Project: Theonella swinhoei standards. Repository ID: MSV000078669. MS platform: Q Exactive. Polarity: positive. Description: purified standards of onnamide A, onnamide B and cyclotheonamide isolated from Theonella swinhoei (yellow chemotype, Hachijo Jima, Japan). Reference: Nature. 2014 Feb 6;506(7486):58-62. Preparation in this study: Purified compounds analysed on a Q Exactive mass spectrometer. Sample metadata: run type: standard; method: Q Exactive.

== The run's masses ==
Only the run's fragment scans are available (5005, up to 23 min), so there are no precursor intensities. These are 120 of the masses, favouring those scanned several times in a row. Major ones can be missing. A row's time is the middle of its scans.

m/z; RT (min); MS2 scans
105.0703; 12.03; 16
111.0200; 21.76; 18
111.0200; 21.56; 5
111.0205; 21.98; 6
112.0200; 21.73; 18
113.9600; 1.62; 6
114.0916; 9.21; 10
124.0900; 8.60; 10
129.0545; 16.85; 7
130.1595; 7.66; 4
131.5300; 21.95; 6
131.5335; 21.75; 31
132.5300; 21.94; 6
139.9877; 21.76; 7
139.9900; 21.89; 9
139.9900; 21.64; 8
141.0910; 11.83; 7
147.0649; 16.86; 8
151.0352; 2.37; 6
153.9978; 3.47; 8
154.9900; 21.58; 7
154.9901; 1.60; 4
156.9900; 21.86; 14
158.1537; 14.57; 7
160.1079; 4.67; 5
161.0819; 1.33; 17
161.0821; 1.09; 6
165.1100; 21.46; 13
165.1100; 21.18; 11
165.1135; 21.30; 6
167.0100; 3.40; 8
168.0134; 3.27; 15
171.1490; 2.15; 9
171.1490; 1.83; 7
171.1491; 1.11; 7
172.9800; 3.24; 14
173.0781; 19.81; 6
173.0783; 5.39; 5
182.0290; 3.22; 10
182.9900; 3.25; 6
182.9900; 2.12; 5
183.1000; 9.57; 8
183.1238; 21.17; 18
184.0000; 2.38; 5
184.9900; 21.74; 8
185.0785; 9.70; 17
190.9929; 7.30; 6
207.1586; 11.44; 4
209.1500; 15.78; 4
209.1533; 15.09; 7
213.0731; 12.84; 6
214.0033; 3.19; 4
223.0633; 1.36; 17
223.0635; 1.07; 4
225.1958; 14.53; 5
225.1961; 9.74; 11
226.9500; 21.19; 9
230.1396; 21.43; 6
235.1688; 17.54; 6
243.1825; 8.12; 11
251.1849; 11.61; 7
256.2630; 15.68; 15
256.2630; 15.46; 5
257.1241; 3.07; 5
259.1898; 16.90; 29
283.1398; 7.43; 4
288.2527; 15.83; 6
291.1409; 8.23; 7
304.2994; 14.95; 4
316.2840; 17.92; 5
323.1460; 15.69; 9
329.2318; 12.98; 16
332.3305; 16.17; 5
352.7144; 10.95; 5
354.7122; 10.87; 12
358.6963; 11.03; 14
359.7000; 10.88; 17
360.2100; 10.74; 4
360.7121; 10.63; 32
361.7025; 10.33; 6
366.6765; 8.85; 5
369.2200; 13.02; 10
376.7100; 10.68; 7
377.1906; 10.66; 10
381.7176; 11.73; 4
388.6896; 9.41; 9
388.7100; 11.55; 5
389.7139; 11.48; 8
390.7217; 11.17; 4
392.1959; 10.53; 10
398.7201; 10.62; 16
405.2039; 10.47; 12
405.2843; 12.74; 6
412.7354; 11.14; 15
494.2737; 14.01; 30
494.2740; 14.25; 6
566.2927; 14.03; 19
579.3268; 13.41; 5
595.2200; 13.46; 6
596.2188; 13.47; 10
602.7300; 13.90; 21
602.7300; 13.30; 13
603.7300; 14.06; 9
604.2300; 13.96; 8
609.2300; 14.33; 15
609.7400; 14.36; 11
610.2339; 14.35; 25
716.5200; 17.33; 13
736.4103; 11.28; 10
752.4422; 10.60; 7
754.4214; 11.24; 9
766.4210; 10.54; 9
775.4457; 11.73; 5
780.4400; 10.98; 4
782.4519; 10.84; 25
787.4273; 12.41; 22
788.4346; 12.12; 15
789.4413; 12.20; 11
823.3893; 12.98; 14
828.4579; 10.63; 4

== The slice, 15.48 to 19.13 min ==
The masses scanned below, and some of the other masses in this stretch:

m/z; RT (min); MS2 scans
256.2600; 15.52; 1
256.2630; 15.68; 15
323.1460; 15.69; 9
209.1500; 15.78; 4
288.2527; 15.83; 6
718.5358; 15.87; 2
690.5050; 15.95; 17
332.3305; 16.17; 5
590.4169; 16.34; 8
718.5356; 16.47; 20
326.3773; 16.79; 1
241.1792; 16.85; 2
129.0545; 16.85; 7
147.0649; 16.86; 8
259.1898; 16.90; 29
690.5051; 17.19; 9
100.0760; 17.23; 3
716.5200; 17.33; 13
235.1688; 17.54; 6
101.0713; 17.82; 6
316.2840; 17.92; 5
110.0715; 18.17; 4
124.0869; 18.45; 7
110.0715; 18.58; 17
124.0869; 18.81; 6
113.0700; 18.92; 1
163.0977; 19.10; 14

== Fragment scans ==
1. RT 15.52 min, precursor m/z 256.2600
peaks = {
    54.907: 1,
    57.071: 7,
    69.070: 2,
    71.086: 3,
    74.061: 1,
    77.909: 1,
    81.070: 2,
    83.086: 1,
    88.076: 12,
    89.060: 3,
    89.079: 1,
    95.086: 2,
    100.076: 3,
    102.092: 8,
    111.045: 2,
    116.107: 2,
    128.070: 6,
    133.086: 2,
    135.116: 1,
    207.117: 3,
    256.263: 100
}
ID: [M+H]+ of C16H33NO; a weak lead is Palmitamide, CCCCCCCCCCCCCCCC(N)=O or something close to it.
Chance of each structure for C16H33NO [M+H]+: Palmitamide, CCCCCCCCCCCCCCCC(N)=O, p=0.22; none of these, p=0.78
Peaks: m/z 57.071 C4H9+; m/z 69.070 C5H9+; m/z 71.086 C5H11+; m/z 74.061 C3H8NO+; m/z 81.070 C6H9+; m/z 83.086 C6H11+; m/z 88.076 C4H10NO+; m/z 95.086 C7H11+; m/z 100.076 C5H10NO+; m/z 102.092 C5H12NO+; m/z 116.107 C6H14NO+; m/z 135.116 C10H15+; m/z 256.263 precursor

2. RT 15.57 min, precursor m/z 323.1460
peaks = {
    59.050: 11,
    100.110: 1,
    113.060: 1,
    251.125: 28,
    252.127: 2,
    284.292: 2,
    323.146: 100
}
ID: Low-mass fragments fit 59.050 C3H7O+. No confident formula. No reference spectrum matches.

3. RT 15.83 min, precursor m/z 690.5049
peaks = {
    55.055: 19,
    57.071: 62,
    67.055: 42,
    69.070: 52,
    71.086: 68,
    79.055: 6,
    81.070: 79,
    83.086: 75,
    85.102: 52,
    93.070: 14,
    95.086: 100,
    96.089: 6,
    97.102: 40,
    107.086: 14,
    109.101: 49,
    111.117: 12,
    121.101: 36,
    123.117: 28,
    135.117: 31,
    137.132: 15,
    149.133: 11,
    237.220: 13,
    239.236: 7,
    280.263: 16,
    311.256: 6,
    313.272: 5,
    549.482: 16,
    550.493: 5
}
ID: Ion formula C37H73NO8P+; adduct and structure open. Likely class: Glycerophospholipids.
Peaks: m/z 55.055 C4H7+; m/z 57.071 C4H9+; m/z 67.055 C5H7+; m/z 69.070 C5H9+; m/z 71.086 C5H11+; m/z 79.055 C6H7+; m/z 81.070 C6H9+; m/z 83.086 C6H11+; m/z 85.102 C6H13+; m/z 93.070 C7H9+; m/z 95.086 C7H11+; m/z 97.102 C7H13+; m/z 107.086 C8H11+; m/z 109.101 C8H13+; m/z 111.117 C8H15+; m/z 121.101 C9H13+; m/z 123.117 C9H15+; m/z 135.117 C10H15+; m/z 137.132 C10H17+; m/z 149.133 C11H17+

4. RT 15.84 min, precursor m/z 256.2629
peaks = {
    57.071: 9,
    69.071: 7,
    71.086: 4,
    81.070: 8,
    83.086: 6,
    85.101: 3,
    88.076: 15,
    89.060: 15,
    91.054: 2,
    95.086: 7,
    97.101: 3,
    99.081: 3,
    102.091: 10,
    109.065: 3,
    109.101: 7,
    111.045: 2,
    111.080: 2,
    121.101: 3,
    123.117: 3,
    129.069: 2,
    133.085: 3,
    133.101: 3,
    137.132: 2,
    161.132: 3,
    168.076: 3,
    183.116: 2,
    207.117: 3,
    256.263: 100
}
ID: Low-mass fragments fit 102.091 C5H12NO+, 99.081 C6H11O+, 97.101 C7H13+, 88.076 C4H10NO+, 85.101 C6H13+, 83.086 C6H11+, 71.086 C5H11+, 69.071 C5H9+, 57.071 C4H9+. No confident formula. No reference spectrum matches.

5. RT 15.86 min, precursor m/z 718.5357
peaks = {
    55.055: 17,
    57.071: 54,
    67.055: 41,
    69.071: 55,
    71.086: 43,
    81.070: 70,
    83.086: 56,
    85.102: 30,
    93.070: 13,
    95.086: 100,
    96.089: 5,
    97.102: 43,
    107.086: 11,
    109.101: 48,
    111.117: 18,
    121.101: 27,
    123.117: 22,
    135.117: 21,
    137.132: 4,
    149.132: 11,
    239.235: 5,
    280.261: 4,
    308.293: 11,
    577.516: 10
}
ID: Ion formula C39H77NO8P+; adduct and structure open. Likely class: Glycerophospholipids.
Peaks: m/z 55.055 C4H7+; m/z 57.071 C4H9+; m/z 67.055 C5H7+; m/z 69.071 C5H9+; m/z 71.086 C5H11+; m/z 81.070 C6H9+; m/z 83.086 C6H11+; m/z 85.102 C6H13+; m/z 93.070 C7H9+; m/z 95.086 C7H11+; m/z 97.102 C7H13+; m/z 107.086 C8H11+; m/z 109.101 C8H13+; m/z 111.117 C8H15+; m/z 121.101 C9H13+; m/z 123.117 C9H15+; m/z 135.117 C10H15+; m/z 137.132 C10H17+; m/z 149.132 C11H17+

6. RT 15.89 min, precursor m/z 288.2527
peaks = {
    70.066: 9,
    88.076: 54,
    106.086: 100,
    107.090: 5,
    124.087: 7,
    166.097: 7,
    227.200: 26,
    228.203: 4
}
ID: [M+H]+ of Lauryl diethanolamide (C16H33NO3); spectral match. CCCCCCCCCCCC(=O)N(CCO)CCO Chain, branch and double-bond positions are not determined. Class: Lipids and lipid-like molecules / Fatty Acyls.
Peaks: m/z 70.066 C4H8N+; m/z 88.076 C4H10NO+; m/z 106.086 C4H12NO2+

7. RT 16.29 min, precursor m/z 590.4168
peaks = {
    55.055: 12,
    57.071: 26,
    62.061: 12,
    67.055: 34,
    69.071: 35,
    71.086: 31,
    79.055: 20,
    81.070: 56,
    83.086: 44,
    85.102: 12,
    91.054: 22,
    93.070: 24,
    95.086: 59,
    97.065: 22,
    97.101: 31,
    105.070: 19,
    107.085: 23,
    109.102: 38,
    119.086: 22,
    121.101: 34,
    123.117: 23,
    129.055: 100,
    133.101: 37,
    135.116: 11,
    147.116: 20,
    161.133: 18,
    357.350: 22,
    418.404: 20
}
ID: C31H61NO7P+; most likely C31H60NO7P as [M+H]+. No structure assigned. Likely class: Glycerophospholipids.
Peaks: m/z 55.055 C4H7+; m/z 57.071 C4H9+; m/z 62.061 C2H8NO+; m/z 67.055 C5H7+; m/z 69.071 C5H9+; m/z 71.086 C5H11+; m/z 79.055 C6H7+; m/z 81.070 C6H9+; m/z 83.086 C6H11+; m/z 85.102 C6H13+; m/z 91.054 C7H7+; m/z 93.070 C7H9+; m/z 95.086 C7H11+; m/z 97.065 C6H9O+; m/z 97.101 C7H13+; m/z 105.070 C8H9+; m/z 107.085 C8H11+; m/z 109.102 C8H13+; m/z 119.086 C9H11+; m/z 121.101 C9H13+; m/z 123.117 C9H15+; m/z 129.055 C6H9O3+; m/z 133.101 C10H13+; m/z 135.116 C10H15+; m/z 161.133 C12H17+; m/z 418.404 C28H52NO+

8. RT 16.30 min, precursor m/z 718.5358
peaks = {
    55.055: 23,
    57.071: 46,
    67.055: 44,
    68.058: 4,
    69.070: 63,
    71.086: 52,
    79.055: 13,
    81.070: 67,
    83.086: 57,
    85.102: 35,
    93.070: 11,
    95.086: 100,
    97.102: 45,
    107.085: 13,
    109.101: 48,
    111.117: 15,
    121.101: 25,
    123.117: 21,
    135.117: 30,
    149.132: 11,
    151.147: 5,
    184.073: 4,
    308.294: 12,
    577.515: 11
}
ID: Ion formula C39H77NO8P+; adduct and structure open. Likely class: Glycerophospholipids.
Peaks: m/z 55.055 C4H7+; m/z 57.071 C4H9+; m/z 67.055 C5H7+; m/z 69.070 C5H9+; m/z 71.086 C5H11+; m/z 79.055 C6H7+; m/z 81.070 C6H9+; m/z 83.086 C6H11+; m/z 85.102 C6H13+; m/z 93.070 C7H9+; m/z 95.086 C7H11+; m/z 97.102 C7H13+; m/z 107.085 C8H11+; m/z 109.101 C8H13+; m/z 111.117 C8H15+; m/z 121.101 C9H13+; m/z 123.117 C9H15+; m/z 135.117 C10H15+; m/z 149.132 C11H17+

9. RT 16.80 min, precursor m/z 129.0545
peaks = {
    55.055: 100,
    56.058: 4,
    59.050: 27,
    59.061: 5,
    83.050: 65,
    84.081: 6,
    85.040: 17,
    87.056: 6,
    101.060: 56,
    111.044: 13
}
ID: Ion formula C6H9O3+; adduct and structure open. Likely class: Lactones. May be an in-source fragment.
Peaks: m/z 55.055 C4H7+ loss of C2H2O3; m/z 59.050 C3H7O+ loss of C3H2O2; m/z 83.050 C5H7O+ loss of CH2O2; m/z 101.060 C5H9O2+ loss of CO; m/z 111.044 C6H7O2+ loss of H2O

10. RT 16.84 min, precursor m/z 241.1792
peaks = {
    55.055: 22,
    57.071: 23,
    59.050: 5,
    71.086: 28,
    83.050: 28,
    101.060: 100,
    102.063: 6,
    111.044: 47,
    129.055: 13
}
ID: Ion formula C14H25O3+; adduct and structure open.
Peaks: m/z 55.055 C4H7+; m/z 57.071 C4H9+; m/z 59.050 C3H7O+; m/z 71.086 C5H11+; m/z 83.050 C5H7O+; m/z 101.060 C5H9O2+; m/z 111.044 C6H7O2+; m/z 129.055 C6H9O3+

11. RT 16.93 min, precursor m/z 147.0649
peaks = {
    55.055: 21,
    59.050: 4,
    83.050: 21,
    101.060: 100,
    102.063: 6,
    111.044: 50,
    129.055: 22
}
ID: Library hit: adipic acid; C6H10O4; [M+H]+; O=C(O)CCCCC(=O)O. (Lipids and lipid-like molecules / Fatty Acyls).
Peaks: m/z 55.055 C4H7+ loss of C2H4O4; m/z 59.050 C3H7O+ loss of C3H4O3; m/z 83.050 C5H7O+ loss of CH2O2 + H2O; m/z 101.060 C5H9O2+ loss of CH2O2; m/z 111.044 C6H7O2+ loss of 2 H2O; m/z 129.055 C6H9O3+ loss of H2O

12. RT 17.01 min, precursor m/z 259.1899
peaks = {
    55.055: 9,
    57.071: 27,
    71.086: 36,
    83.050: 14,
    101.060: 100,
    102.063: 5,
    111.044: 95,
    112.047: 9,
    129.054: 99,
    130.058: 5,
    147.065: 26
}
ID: [M+H]+ of C14H26O4; probably Mono(2-ethylhexyl) adipate, CCCCC(CC)COC(=O)CCCCC(=O)O or a near isomer. Likely class: Fatty Acyls.
Chance of each structure for C14H26O4 [M+H]+: Mono(2-ethylhexyl) adipate, CCCCC(CC)COC(=O)CCCCC(=O)O, p=0.40; Diisobutyl adipate, CC(C)COC(=O)CCCCC(=O)OCC(C)C, p=0.04; none of these, p=0.56
Peaks: m/z 55.055 C4H7+; m/z 57.071 C4H9+; m/z 71.086 C5H11+; m/z 83.050 C5H7O+; m/z 101.060 C5H9O2+; m/z 111.044 C6H7O2+; m/z 129.054 C6H9O3+; m/z 147.065 C6H11O4+

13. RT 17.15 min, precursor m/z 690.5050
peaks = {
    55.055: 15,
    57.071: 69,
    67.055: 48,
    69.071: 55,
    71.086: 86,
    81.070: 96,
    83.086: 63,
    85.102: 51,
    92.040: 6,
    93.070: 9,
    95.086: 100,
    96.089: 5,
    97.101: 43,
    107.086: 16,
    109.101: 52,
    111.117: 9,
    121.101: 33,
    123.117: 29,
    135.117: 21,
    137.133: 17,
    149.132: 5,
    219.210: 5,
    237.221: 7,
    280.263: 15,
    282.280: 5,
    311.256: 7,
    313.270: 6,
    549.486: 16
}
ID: Lipid PE 32:1 (C37H72NO8P, [M+H]+); chains and positions are not fixed.
Peaks: m/z 55.055 C4H7+; m/z 57.071 C4H9+; m/z 67.055 C5H7+; m/z 69.071 C5H9+; m/z 71.086 C5H11+; m/z 81.070 C6H9+; m/z 83.086 C6H11+; m/z 85.102 C6H13+; m/z 93.070 C7H9+; m/z 95.086 C7H11+; m/z 97.101 C7H13+; m/z 107.086 C8H11+; m/z 109.101 C8H13+; m/z 111.117 C8H15+; m/z 121.101 C9H13+; m/z 123.117 C9H15+; m/z 135.117 C10H15+; m/z 137.133 C10H17+; m/z 149.132 C11H17+; m/z 219.210 C16H27+; m/z 237.221 C16H29O+; m/z 280.263 C18H34NO+; m/z 282.280 C18H36NO+

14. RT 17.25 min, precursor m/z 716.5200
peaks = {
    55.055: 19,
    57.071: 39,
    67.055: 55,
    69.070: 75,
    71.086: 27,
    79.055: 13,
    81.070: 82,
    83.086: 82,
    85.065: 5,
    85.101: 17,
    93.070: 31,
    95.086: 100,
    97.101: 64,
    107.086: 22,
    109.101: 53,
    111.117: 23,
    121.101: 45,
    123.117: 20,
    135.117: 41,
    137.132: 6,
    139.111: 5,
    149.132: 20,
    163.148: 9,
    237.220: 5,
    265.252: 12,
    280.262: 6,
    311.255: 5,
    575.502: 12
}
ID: Ion formula probably C39H75NO8P+. Likely class: Glycerophospholipids.
Peaks: m/z 55.055 C4H7+; m/z 57.071 C4H9+; m/z 67.055 C5H7+; m/z 69.070 C5H9+; m/z 71.086 C5H11+; m/z 79.055 C6H7+; m/z 81.070 C6H9+; m/z 83.086 C6H11+; m/z 85.065 C5H9O+; m/z 85.101 C6H13+; m/z 93.070 C7H9+; m/z 95.086 C7H11+; m/z 97.101 C7H13+; m/z 107.086 C8H11+; m/z 109.101 C8H13+; m/z 111.117 C8H15+; m/z 121.101 C9H13+; m/z 123.117 C9H15+; m/z 135.117 C10H15+; m/z 137.132 C10H17+; m/z 139.111 C9H15O+; m/z 149.132 C11H17+; m/z 163.148 C12H19+

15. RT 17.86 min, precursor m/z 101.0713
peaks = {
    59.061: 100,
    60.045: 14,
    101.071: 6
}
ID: Ion formula C4H9N2O+; adduct and structure open.
Peaks: m/z 59.061 C2H7N2+ loss of C2H2O; m/z 60.045 C2H6NO+ loss of C2H3N; m/z 101.071 precursor

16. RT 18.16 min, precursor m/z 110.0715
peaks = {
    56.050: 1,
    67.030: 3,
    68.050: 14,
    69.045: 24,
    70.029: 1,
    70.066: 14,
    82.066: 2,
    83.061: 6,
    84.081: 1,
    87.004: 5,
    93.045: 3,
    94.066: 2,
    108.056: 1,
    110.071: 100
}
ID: Ion formula C5H8N3+; adduct and structure open.
Peaks: m/z 56.050 C3H6N+ loss of C2H2N2; m/z 67.030 C3H3N2+ loss of C2H5N; m/z 68.050 C4H6N+ loss of CH2N2; m/z 69.045 C3H5N2+ loss of C2H3N; m/z 70.066 C4H8N+ loss of CN2; m/z 83.061 C4H7N2+ loss of HCN; m/z 93.045 C5H5N2+ loss of NH3; m/z 110.071 precursor

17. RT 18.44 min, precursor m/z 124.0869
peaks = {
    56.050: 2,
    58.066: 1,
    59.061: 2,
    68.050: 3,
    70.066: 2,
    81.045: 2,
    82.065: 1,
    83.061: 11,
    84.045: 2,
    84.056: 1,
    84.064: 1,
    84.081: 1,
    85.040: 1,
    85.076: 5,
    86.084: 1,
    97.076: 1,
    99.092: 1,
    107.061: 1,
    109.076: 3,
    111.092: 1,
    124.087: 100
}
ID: Ion formula C6H10N3+; adduct and structure open.
Peaks: m/z 56.050 C3H6N+ loss of C3H4N2; m/z 58.066 C3H8N+ loss of C3H2N2; m/z 59.061 C2H7N2+ loss of C4H3N; m/z 68.050 C4H6N+ loss of C2H4N2; m/z 70.066 C4H8N+ loss of C2H2N2; m/z 81.045 C4H5N2+ loss of C2H5N; m/z 82.065 C5H8N+ loss of CH2N2; m/z 83.061 C4H7N2+ loss of C2H3N; m/z 84.056 C3H6N3+ loss of C3H4; m/z 84.081 C5H10N+ loss of CN2; m/z 85.076 C4H9N2+ loss of C2HN; m/z 97.076 C5H9N2+ loss of HCN; m/z 107.061 C6H7N2+ loss of NH3; m/z 124.087 precursor

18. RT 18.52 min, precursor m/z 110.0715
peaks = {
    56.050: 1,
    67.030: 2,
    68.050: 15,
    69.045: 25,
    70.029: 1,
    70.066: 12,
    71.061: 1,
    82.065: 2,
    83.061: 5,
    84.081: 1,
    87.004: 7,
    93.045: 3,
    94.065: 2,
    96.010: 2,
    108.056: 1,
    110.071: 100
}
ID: Ion formula C5H8N3+; adduct and structure open.
Peaks: m/z 56.050 C3H6N+ loss of C2H2N2; m/z 67.030 C3H3N2+ loss of C2H5N; m/z 68.050 C4H6N+ loss of CH2N2; m/z 69.045 C3H5N2+ loss of C2H3N; m/z 70.066 C4H8N+ loss of CN2; m/z 71.061 C3H7N2+ loss of C2HN; m/z 83.061 C4H7N2+ loss of HCN; m/z 93.045 C5H5N2+ loss of NH3; m/z 110.071 precursor

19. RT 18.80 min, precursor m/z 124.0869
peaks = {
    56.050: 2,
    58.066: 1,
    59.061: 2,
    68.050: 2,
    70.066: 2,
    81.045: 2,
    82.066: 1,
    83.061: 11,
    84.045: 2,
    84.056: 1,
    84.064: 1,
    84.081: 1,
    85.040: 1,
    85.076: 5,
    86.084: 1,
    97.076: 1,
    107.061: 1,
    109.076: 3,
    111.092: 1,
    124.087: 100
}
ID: Ion formula C6H10N3+; adduct and structure open.
Peaks: m/z 56.050 C3H6N+ loss of C3H4N2; m/z 58.066 C3H8N+ loss of C3H2N2; m/z 59.061 C2H7N2+ loss of C4H3N; m/z 68.050 C4H6N+ loss of C2H4N2; m/z 70.066 C4H8N+ loss of C2H2N2; m/z 81.045 C4H5N2+ loss of C2H5N; m/z 82.066 C5H8N+ loss of CH2N2; m/z 83.061 C4H7N2+ loss of C2H3N; m/z 84.056 C3H6N3+ loss of C3H4; m/z 84.081 C5H10N+ loss of CN2; m/z 85.076 C4H9N2+ loss of C2HN; m/z 97.076 C5H9N2+ loss of HCN; m/z 107.061 C6H7N2+ loss of NH3; m/z 124.087 precursor

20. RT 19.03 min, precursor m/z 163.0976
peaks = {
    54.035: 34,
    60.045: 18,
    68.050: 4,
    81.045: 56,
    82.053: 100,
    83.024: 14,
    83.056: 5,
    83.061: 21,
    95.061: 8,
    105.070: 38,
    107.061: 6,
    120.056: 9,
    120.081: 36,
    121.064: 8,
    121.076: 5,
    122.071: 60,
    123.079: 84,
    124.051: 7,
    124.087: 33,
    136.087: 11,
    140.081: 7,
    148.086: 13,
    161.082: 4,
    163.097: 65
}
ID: Ion formula C8H11N4+; adduct and structure open.
Peaks: m/z 54.035 C3H4N+; m/z 68.050 C4H6N+ loss of C4H5N3; m/z 81.045 C4H5N2+ loss of C4H6N2; m/z 83.061 C4H7N2+ loss of C4H4N2; m/z 95.061 C5H7N2+ loss of C3H4N2; m/z 107.061 C6H7N2+ loss of C2H4N2; m/z 120.056 C6H6N3+ loss of C2H5N; m/z 121.076 C7H9N2+ loss of CH2N2; m/z 122.071 C6H8N3+ loss of C2H3N; m/z 123.079 C6H9N3+•; m/z 124.087 C6H10N3+ loss of C2HN; m/z 136.087 C7H10N3+ loss of HCN; m/z 163.097 precursor

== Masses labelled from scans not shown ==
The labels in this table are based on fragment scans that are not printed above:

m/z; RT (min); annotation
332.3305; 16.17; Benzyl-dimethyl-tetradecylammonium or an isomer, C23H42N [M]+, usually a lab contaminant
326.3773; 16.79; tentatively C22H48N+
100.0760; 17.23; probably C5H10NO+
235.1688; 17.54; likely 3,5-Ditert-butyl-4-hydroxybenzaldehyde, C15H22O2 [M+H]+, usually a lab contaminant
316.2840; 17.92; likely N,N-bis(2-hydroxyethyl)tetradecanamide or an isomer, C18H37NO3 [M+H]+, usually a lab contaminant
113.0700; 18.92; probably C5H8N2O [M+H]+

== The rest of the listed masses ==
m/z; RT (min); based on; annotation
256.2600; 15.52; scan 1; tentatively Palmitamide or an isomer, C16H33NO [M+H]+, usually a lab contaminant
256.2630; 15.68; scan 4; unknown
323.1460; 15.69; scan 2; unknown
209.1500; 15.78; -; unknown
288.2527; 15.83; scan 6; putatively Lauryl diethanolamide or an isomer, C16H33NO3 [M+H]+, usually a lab contaminant
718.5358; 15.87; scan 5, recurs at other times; C39H77NO8P+ (perhaps background, or a peak's tail)
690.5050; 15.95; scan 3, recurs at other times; C37H73NO8P+ (perhaps background, or a peak's tail)
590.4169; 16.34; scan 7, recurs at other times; probably C31H60NO7P [M+H]+ (perhaps background, or a peak's tail)
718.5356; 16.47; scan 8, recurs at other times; C39H77NO8P+ (perhaps background, or a peak's tail)
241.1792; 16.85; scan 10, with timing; probably [M+H-H2O]+ of the molecule that gives 259.1898 (likely Mono(2-ethylhexyl) adipate or an isomer), usually a lab contaminant
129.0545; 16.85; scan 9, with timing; probably [M+H-H2O]+ of the molecule that gives 147.0649 (putatively adipic acid)
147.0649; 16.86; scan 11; putatively adipic acid, C6H10O4 [M+H]+
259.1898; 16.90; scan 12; likely Mono(2-ethylhexyl) adipate or an isomer, C14H26O4 [M+H]+, usually a lab contaminant
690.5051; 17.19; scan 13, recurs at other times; PE 32:1, C37H72NO8P [M+H]+ (perhaps background, or a peak's tail)
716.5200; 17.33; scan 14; tentatively C39H75NO8P+
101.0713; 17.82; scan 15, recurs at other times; C4H9N2O+ (perhaps background, or a peak's tail)
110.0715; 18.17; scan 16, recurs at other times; C5H8N3+ (perhaps background, or a peak's tail)
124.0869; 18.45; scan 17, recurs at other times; C6H10N3+ (perhaps background, or a peak's tail)
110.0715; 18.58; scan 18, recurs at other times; C5H8N3+ (perhaps background, or a peak's tail)
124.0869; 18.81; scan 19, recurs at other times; C6H10N3+ (perhaps background, or a peak's tail)
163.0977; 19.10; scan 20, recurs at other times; C8H11N4+ (perhaps background, or a peak's tail)

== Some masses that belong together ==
- At 16.86 min, 2 masses probably come from one molecule, putatively adipic acid (C6H10O4): 147.0649 [M+H]+ and 129.0545 [M+H-H2O]+.
- At 16.90 min, 2 masses probably come from one molecule, likely Mono(2-ethylhexyl) adipate or an isomer (C14H26O4), usually a lab contaminant: 259.1898 [M+H]+ and 241.1792 [M+H-H2O]+.